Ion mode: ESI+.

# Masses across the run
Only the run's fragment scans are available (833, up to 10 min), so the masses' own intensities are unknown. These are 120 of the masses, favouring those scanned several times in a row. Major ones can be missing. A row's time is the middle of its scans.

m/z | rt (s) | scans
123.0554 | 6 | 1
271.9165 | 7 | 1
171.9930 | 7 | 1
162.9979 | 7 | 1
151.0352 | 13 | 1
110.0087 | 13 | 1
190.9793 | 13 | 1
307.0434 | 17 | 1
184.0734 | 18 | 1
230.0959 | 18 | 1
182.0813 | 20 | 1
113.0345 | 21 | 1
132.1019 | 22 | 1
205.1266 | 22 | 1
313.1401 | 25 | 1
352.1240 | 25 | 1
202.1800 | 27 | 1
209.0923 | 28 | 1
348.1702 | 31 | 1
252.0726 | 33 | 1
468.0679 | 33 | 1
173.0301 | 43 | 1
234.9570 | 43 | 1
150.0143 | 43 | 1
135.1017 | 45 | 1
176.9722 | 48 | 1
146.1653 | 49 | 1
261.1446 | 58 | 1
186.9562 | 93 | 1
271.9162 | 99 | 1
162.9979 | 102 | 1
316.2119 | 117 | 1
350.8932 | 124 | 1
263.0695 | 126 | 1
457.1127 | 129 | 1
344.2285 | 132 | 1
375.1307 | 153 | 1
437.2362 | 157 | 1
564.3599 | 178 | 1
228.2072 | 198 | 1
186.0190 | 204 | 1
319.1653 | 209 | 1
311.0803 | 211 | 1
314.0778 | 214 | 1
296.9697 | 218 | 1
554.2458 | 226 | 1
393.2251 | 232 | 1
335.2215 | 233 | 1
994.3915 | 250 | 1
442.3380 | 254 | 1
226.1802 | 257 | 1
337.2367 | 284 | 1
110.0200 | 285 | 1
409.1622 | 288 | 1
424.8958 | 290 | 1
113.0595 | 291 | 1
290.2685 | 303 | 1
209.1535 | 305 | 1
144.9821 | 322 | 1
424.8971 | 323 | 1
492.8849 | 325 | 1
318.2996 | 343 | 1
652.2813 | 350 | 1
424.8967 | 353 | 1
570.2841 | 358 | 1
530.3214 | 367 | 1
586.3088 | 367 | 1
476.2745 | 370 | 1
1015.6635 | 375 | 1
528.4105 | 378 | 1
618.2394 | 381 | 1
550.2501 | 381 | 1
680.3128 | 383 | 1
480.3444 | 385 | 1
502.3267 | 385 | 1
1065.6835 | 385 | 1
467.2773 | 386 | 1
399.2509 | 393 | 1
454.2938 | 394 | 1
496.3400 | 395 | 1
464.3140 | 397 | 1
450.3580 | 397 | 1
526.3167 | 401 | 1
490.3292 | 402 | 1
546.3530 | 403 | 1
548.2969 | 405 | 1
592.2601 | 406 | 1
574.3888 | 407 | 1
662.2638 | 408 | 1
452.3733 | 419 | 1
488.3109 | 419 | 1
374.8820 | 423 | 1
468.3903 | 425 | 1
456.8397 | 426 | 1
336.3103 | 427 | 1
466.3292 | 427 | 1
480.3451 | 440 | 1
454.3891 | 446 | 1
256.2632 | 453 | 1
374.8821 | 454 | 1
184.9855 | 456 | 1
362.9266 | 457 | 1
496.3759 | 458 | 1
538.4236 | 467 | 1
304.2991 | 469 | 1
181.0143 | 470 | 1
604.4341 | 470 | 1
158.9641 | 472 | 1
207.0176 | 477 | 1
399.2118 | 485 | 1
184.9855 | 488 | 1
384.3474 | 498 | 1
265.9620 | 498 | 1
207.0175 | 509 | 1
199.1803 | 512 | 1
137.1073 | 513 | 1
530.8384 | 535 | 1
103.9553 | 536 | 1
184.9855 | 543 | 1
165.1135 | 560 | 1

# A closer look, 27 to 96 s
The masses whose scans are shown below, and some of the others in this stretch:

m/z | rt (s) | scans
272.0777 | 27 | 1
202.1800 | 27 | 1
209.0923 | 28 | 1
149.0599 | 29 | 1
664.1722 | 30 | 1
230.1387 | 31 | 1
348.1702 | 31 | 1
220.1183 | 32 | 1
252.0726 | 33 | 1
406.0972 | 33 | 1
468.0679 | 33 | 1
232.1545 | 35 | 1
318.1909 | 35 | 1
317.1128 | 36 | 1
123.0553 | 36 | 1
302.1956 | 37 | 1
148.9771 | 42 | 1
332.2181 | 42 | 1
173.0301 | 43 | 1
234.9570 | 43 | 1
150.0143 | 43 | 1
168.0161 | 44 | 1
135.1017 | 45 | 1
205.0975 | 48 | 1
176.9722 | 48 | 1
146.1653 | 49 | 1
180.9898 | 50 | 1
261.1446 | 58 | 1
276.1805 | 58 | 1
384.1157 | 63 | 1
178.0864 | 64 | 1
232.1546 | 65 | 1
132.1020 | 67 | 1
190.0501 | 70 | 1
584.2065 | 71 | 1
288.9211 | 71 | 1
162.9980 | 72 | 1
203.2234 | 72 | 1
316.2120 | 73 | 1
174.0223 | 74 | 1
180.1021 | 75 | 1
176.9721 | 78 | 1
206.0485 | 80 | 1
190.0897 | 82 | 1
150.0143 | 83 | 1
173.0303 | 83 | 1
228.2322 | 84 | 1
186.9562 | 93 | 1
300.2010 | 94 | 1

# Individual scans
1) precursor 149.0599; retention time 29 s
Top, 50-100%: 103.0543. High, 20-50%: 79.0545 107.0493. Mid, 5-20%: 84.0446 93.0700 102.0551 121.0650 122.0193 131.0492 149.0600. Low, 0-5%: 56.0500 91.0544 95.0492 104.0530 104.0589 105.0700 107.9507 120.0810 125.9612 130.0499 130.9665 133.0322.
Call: Likely formula C9H8O2 ([M+H]+, ion C9H9O2+).
Peak assignments:
- 149.0600 precursor
- 131.0492 C9H7O+ (H2O lost)
- 121.0650 C8H9O+ (CO lost)
- 107.0493 C7H7O+ (C2H2O lost)
- 103.0543 C8H7+ (CH2O2 lost)
- 93.0700 C7H9+ (C2O2 lost)
- 79.0545 C6H7+ (C3H2O2 lost)

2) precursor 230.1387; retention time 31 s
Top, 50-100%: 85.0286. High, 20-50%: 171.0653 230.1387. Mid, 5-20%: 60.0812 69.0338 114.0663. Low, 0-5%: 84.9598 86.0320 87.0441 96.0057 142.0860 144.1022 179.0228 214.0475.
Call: [M+H]+ of CAR 4:1, C11H19NO4 (rule-based lipid annotation).
Peak assignments:
- 230.1387 precursor
- 171.0653 C8H11O4+ (C3H9N lost)
- 85.0286 C4H5O2+ (C7H15NO2 lost)
- 69.0338 C4H5O+ (C7H15NO3 lost)
- 60.0812 C3H10N+ (C8H10O4 lost)

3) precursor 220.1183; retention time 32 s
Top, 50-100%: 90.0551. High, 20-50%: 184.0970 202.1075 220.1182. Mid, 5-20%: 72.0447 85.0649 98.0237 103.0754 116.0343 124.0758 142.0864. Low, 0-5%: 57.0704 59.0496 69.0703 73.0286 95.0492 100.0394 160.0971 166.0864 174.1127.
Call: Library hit: pantothenic acid; C9H17NO5; [M+H]+; CC(C)(CO)C(O)C(=O)NCCC(=O)O. (Organic oxygen compounds / Organooxygen compounds).
Peak assignments:
- 220.1182 precursor
- 202.1075 C9H16NO4+ (H2O lost)
- 184.0970 C9H14NO3+ (2 H2O lost)
- 174.1127 C8H16NO3+ (CH2O2 lost)
- 166.0864 C9H12NO2+ (3 H2O lost)
- 160.0971 C7H14NO3+ (C2H4O2 lost)
- 142.0864 C7H12NO2+ (C2H6O3 lost)
- 124.0758 C7H10NO+
- 116.0343 C4H6NO3+ (C5H12O2 lost)
- 103.0754 C5H11O2+ (C4H7NO3 lost)
- 100.0394 C4H6NO2+ (C5H12O3 lost)
- 98.0237 C4H4NO2+
- 95.0492 C6H7O+
- 90.0551 C3H8NO2+ (C6H10O3 lost)
- 85.0649 C5H9O+ (C4H9NO4 lost)
- 73.0286 C3H5O2+ (C6H13NO3 lost)
- 72.0447 C3H6NO+ (C6H12O4 lost)
- 69.0703 C5H9+ (C4H9NO5 lost)
- 59.0496 C3H7O+ (C6H11NO4 lost)
- 57.0704 C4H9+ (C5H9NO5 lost)

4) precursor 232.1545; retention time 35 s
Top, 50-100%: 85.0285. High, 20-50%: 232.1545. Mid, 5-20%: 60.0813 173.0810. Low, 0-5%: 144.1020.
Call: CAR 4:0, C11H22NO4, [M]+ (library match). Belongs to acylcarnitine.
Peak assignments:
- 232.1545 precursor
- 173.0810 C8H13O4+ (C3H9N lost)
- 144.1020 C7H14NO2+ (C4H8O2 lost)
- 85.0285 C4H5O2+ (C7H17NO2 lost)
- 60.0813 C3H10N+ (C8H12O4 lost)

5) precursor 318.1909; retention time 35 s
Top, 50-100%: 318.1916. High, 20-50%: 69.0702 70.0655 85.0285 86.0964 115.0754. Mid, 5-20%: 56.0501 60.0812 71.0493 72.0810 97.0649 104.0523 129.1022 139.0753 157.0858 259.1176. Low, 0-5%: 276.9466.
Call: CAR 8:1;O2, C15H27NO6, [M+H]+; acylcarnitine by its class-specific fragments.
Peak assignments:
- 318.1916 precursor
- 259.1176 C12H19O6+ (C3H9N lost)
- 157.0858 C8H13O3+ (C7H15NO3 lost)
- 139.0753 C8H11O2+ (C7H17NO4 lost)
- 115.0754 C6H11O2+
- 97.0649 C6H9O+
- 86.0964 C5H12N+
- 85.0285 C4H5O2+
- 72.0810 C4H10N+
- 71.0493 C4H7O+
- 70.0655 C4H8N+
- 69.0702 C5H9+
- 60.0812 C3H10N+
- 56.0501 C3H6N+

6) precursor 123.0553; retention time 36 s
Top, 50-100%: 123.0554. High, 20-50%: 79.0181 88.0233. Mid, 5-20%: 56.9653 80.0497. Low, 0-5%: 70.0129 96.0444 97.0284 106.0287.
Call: Likely formula C6H6N2O ([M+H]+, ion C6H7N2O+). Likely class: Pyridines and derivatives.
Peak assignments:
- 123.0554 precursor
- 96.0444 C5H6NO+ (HCN lost)
- 80.0497 C5H6N+ (HNCO lost)
- 79.0181 C5H3O+ (CH4N2 lost)
Candidates for C6H6N2O [M+H]+, with the chance of each:
- Nicotinamide, NC(=O)c1cccnc1 42%
- other 58%

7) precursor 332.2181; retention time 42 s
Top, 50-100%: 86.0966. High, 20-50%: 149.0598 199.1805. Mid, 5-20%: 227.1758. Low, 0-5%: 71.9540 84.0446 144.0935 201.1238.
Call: Likely formula C15H29N3O5 ([M+H]+, ion C15H30N3O5+). Likely class: Polypeptides.
Peak assignments:
- 227.1758 C12H23N2O2+ (C3H7NO3 lost)
- 199.1805 C11H23N2O+ (C4H7NO4 lost)
- 149.0598 C9H9O2+
- 86.0966 C5H12N+

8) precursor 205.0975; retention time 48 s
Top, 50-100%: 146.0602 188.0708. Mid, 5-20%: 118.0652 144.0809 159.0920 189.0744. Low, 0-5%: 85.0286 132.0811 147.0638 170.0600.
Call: Neutral formula C11H12N2O2 ([M+H]+); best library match Tryptophan, SMILES NC(Cc1c[nH]c2ccccc12)C(=O)O. The spectrum does not separate it from O=C(O)CNCc1c[nH]c2ccccc12. Class: Organoheterocyclic compounds > Indoles and derivatives.
Peak assignments:
- 188.0708 C11H10NO2+ (NH3 lost)
- 170.0600 C11H8NO+ (H2O + NH3 lost)
- 159.0920 C10H11N2+ (CH2O2 lost)
- 146.0602 C9H8NO+ (C2H5NO lost)
- 144.0809 C10H10N+ (CH3NO2 lost)
- 132.0811 C9H10N+ (C2H3NO2 lost)
- 118.0652 C8H8N+ (C3H5NO2 lost)

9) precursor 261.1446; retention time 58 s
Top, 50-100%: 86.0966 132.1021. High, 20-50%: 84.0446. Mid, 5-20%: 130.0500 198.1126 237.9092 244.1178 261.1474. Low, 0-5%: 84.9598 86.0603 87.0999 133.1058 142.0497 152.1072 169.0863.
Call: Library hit: gamma-Glutamylleucine; C11H20N2O5; [M+H]+; CC(C)CC(N=C(O)CCC(N)C(=O)O)C(=O)O. No standard was run, so an isomer is possible. (Carboxylic acids and derivatives).
Peak assignments:
- 261.1474 precursor
- 244.1178 C11H18NO5+ (NH3 lost)
- 198.1126 C10H16NO3+ (CH5NO2 lost)
- 169.0863 C9H13O3+ (C2H8N2O2 lost)
- 152.1072 C9H14NO+ (C2H7NO4 lost)
- 142.0497 C6H8NO3+ (C5H13NO2 lost)
- 132.1021 C6H14NO2+ (C5H7NO3 lost)
- 130.0500 C5H8NO3+ (C6H13NO2 lost)
- 86.0966 C5H12N+ (C6H9NO5 lost)
- 86.0603 C4H8NO+ (C7H13NO4 lost)
- 84.0446 C4H6NO+ (C7H15NO4 lost)

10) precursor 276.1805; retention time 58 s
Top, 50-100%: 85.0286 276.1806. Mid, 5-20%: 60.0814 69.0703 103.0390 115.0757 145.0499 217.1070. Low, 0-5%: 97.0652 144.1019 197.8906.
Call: Level 3: CAR 6:0;O | C13H25NO5 | [M+H]+.
Peak assignments:
- 276.1806 precursor
- 217.1070 C10H17O5+ (C3H9N lost)
- 145.0499 C6H9O4+ (C7H17NO lost)
- 115.0757 C6H11O2+ (C7H15NO3 lost)
- 103.0390 C4H7O3+ (C9H19NO2 lost)
- 85.0286 C4H5O2+ (C9H21NO3 lost)
- 69.0703 C5H9+
- 60.0814 C3H10N+

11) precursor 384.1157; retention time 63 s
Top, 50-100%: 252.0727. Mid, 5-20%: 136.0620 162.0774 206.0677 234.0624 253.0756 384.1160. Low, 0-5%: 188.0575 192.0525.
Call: [M+H]+ of S-N6-succinyladenosine (C14H17N5O8); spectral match. N(c1ncnc2c1ncn2C1OC(CO)C(O)C1O)C(CC(=O)O)C(=O)O. Compound class: Purine nucleosides.
Peak assignments:
- 384.1160 precursor
- 252.0727 C9H10N5O4+ (C5H8O4 lost)
- 234.0624 C9H8N5O3+ (C5H10O5 lost)
- 206.0677 C8H8N5O2+ (C6H10O6 lost)
- 192.0525 C7H6N5O2+ (C7H12O6 lost)
- 188.0575 C8H6N5O+ (C6H12O7 lost)
- 162.0774 C7H8N5+
- 136.0620 C5H6N5+ protonated adenine

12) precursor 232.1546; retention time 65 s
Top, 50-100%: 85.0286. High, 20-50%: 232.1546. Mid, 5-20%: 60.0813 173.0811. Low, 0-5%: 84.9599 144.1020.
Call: C11H22NO4, seen as [M]+: CAR 4:0. Class: acylcarnitine.
Peak assignments:
- 232.1546 precursor
- 173.0811 C8H13O4+ (C3H9N lost)
- 144.1020 C7H14NO2+ (C4H8O2 lost)
- 85.0286 C4H5O2+ (C7H17NO2 lost)
- 60.0813 C3H10N+ (C8H12O4 lost)

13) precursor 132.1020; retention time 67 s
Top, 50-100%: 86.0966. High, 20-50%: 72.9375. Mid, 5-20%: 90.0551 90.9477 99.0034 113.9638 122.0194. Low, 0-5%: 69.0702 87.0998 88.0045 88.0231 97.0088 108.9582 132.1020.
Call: Likely formula C6H13NO2 ([M+H]+, ion C6H14NO2+). Likely class: Carboxylic acids and derivatives.
Peak assignments:
- 132.1020 precursor
- 90.0551 C3H8NO2+ (C3H6 lost)
- 86.0966 C5H12N+ (CH2O2 lost)
- 69.0702 C5H9+ (CH5NO2 lost)
Candidates for C6H13NO2 [M+H]+, with the chance of each:
- Leucine, CC(C)CC(N)C(=O)O 29%
- Isoleucine, CCC(C)C(N)C(=O)O 12%
- Norleucine, CCCCC(N)C(=O)O 5%
- other 54%

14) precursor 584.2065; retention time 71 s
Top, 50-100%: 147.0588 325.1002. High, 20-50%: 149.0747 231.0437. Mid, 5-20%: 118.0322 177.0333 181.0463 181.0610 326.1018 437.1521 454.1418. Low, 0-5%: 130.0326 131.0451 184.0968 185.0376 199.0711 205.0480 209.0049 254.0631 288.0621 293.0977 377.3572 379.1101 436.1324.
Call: Likely formula C21H37N5O10S2 ([M+H]+, ion C21H38N5O10S2+).
Peak assignments:
- 454.1418 C15H28N5O7S2+ (C6H10O3 lost)
- 199.0711 C8H11N2O4+
- 181.0610 C8H9N2O3+
- 149.0747 C5H13N2OS+
- 147.0588 C5H11N2OS+
- 118.0322 C4H8NOS+
Candidates for C21H37N5O10S2 [M+H]+, with the chance of each:
- CC(C)(CO)C(O)C(=O)NCCC(=O)NCCSSCC(NC(=O)CCC(N)C(=O)O)C(=O)NCC(=O)O (in silico) 23%
- other 77%

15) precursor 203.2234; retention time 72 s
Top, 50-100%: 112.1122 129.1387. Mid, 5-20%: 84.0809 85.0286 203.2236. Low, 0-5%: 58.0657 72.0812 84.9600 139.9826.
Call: Spermine, C10H26N4, [M+H]+, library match (level 2). SMILES NCCCNCCCCNCCCN. (Organic nitrogen compounds > Organonitrogen compounds).
Peak assignments:
- 203.2236 precursor
- 129.1387 C7H17N2+ (C3H10N2 lost)
- 84.0809 C5H10N+
- 72.0812 C4H10N+ (C6H17N3 lost)
- 58.0657 C3H8N+ (C7H19N3 lost)

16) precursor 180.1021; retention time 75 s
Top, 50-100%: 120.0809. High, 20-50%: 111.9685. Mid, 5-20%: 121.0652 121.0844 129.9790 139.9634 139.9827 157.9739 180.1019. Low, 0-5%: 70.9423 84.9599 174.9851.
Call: Best structure, with high confidence: Methyl l-phenylalaninate, COC(=O)C(N)Cc1ccccc1 (C10H13NO2, [M+H]+). Likely class: Carboxylic acids and derivatives.
Peak assignments:
- 180.1019 precursor
- 121.0652 C8H9O+ (C2H5NO lost)
- 120.0809 C8H10N+ phenylalanine immonium
Candidates for C10H13NO2 [M+H]+, with the chance of each:
- Methyl l-phenylalaninate, COC(=O)C(N)Cc1ccccc1 99%
- other 1%

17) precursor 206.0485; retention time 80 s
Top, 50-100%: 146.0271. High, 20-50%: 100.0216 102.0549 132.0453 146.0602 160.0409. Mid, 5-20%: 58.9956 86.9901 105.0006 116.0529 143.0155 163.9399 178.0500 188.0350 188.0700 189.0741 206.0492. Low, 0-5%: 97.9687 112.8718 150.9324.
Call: Likely formula C7H11NO4S ([M+H]+, ion C7H12NO4S+). Likely class: Carboxylic acids and derivatives.
Peak assignments:
- 206.0492 precursor
- 146.0271 C5H8NO2S+ (C2H4O2 lost)
- 143.0155 C6H7O2S+ (CH5NO2 lost)
- 116.0529 C5H10NS+ (C2H2O4 lost)
- 105.0006 C3H5O2S+ (C4H7NO2 lost)
- 102.0549 C4H8NO2+ (C3H4O2S lost)
- 100.0216 C4H6NS+ (C3H6O4 lost)
- 97.9687 C3NOS+
- 86.9901 C3H3OS+ (C4H9NO3 lost)
- 58.9956 C2H3S+ (C5H9NO4 lost)
Candidates for C7H11NO4S [M+H]+, with the chance of each:
- CC1(CC(=O)O)NC(C(=O)O)CS1 (in silico) 8%
- COC(=O)C1(C)NC(C(=O)O)CS1 (in silico) 4%
- other 88%

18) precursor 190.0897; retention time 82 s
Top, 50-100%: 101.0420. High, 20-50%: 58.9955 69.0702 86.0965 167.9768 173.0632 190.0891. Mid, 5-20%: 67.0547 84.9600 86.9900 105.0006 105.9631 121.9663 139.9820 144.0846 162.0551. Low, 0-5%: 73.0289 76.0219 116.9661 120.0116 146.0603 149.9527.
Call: Likely formula C8H15NO2S ([M+H]+, ion C8H16NO2S+). Likely class: Carboxylic acids and derivatives.
Peak assignments:
- 190.0891 precursor
- 173.0632 C8H13O2S+ (NH3 lost)
- 144.0846 C7H14NS+ (CH2O2 lost)
- 105.0006 C3H5O2S+ (C5H11N lost)
- 101.0420 C5H9S+ (C3H7NO2 lost)
- 86.9900 C3H3OS+ (C5H13NO lost)
- 86.0965 C5H12N+ (C3H4O2S lost)
- 69.0702 C5H9+ (C3H7NO2S lost)
- 67.0547 C5H7+ (C3H9NO2S lost)
- 58.9955 C2H3S+ (C6H13NO2 lost)
Candidates for C8H15NO2S [M+H]+, with the chance of each:
- 2-(2-methylpropyl)-1,3-thiazolidine-4-carboxylic acid, CC(C)CC1NC(C(=O)O)CS1 10%
- 2-butan-2-yl-1,3-thiazolidine-4-carboxylic acid, CCC(C)C1NC(C(=O)O)CS1 10%
- 2-butyl-1,3-thiazolidine-4-carboxylic acid, CCCCC1NC(C(=O)O)CS1 7%
- 2-(tert-butyl)-1,3-thiazolane-4-carboxylic acid, CC(C)(C)C1NC(C(=O)O)CS1 4%
- 2,2-diethyl-1,3-thiazolidine-4-carboxylic acid, CCC1(CC)NC(C(=O)O)CS1 3%
- other 66%

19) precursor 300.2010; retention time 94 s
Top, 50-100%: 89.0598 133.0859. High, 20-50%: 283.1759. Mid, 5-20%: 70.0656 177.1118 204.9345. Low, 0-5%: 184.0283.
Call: Best structure, with high confidence: Hexaethylene glycol, OCCOCCOCCOCCOCCOCCO (C12H26O7, [M+NH4]+). Likely class: Organooxygen compounds.
Peak assignments:
- 283.1759 C12H27O7+ (NH3 lost)
- 133.0859 C6H13O3+
- 89.0598 C4H9O2+
Candidates for C12H26O7 [M+NH4]+, with the chance of each:
- Hexaethylene glycol, OCCOCCOCCOCCOCCOCCO 94%
- other 6%

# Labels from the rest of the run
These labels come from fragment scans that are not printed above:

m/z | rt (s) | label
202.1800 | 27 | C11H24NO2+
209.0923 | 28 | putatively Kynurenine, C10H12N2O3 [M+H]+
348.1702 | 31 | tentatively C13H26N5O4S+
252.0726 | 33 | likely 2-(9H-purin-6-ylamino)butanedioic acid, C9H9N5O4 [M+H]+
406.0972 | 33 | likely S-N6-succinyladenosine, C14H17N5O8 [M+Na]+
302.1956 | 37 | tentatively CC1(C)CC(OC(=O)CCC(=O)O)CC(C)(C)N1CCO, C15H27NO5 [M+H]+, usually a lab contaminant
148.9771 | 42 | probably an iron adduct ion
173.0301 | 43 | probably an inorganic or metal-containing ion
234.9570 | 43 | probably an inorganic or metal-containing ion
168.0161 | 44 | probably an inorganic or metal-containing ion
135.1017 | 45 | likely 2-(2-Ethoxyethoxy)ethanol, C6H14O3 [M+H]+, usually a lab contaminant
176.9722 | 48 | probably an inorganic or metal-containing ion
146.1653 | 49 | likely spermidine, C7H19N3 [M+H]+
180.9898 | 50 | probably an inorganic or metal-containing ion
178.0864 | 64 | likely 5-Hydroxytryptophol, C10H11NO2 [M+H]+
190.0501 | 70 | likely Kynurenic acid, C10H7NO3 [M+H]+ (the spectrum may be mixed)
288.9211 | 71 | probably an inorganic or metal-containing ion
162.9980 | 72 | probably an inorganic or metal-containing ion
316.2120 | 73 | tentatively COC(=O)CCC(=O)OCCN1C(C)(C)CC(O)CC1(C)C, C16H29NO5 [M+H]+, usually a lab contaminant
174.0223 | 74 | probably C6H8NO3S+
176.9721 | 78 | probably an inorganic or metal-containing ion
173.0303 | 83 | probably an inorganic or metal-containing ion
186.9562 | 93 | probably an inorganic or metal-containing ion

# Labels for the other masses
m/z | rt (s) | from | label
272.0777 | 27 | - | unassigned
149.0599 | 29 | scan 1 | probably C9H8O2 [M+H]+
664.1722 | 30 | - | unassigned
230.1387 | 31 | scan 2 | CAR 4:1, C11H19NO4 [M+H]+
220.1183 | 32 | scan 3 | putatively pantothenic acid, C9H17NO5 [M+H]+
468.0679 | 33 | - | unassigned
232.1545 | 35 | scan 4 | putatively CAR 4:0, C11H22NO4 [M]+
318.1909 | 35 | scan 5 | CAR 8:1;O2, C15H27NO6 [M+H]+
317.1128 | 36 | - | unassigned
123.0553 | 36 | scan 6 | probably C6H6N2O [M+H]+
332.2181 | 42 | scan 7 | probably C15H29N3O5 [M+H]+
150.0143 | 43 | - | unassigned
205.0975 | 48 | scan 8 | putatively Tryptophan or an isomer, C11H12N2O2 [M+H]+
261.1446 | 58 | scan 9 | putatively gamma-Glutamylleucine or an isomer, C11H20N2O5 [M+H]+
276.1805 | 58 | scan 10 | CAR 6:0;O, C13H25NO5 [M+H]+
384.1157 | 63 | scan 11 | putatively S-N6-succinyladenosine, C14H17N5O8 [M+H]+
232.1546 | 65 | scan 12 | putatively CAR 4:0, C11H22NO4 [M]+
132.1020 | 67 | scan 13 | probably C6H13NO2 [M+H]+
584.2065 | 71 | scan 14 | probably C21H37N5O10S2 [M+H]+
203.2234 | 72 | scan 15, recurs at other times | putatively Spermine, C10H26N4 [M+H]+ (perhaps background, or a peak's tail)
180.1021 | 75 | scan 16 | Methyl l-phenylalaninate, C10H13NO2 [M+H]+
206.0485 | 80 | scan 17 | probably C7H11NO4S [M+H]+
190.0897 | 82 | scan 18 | probably C8H15NO2S [M+H]+
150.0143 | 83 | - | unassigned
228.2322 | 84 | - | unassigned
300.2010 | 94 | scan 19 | Hexaethylene glycol, C12H26O7 [M+NH4]+, usually a lab contaminant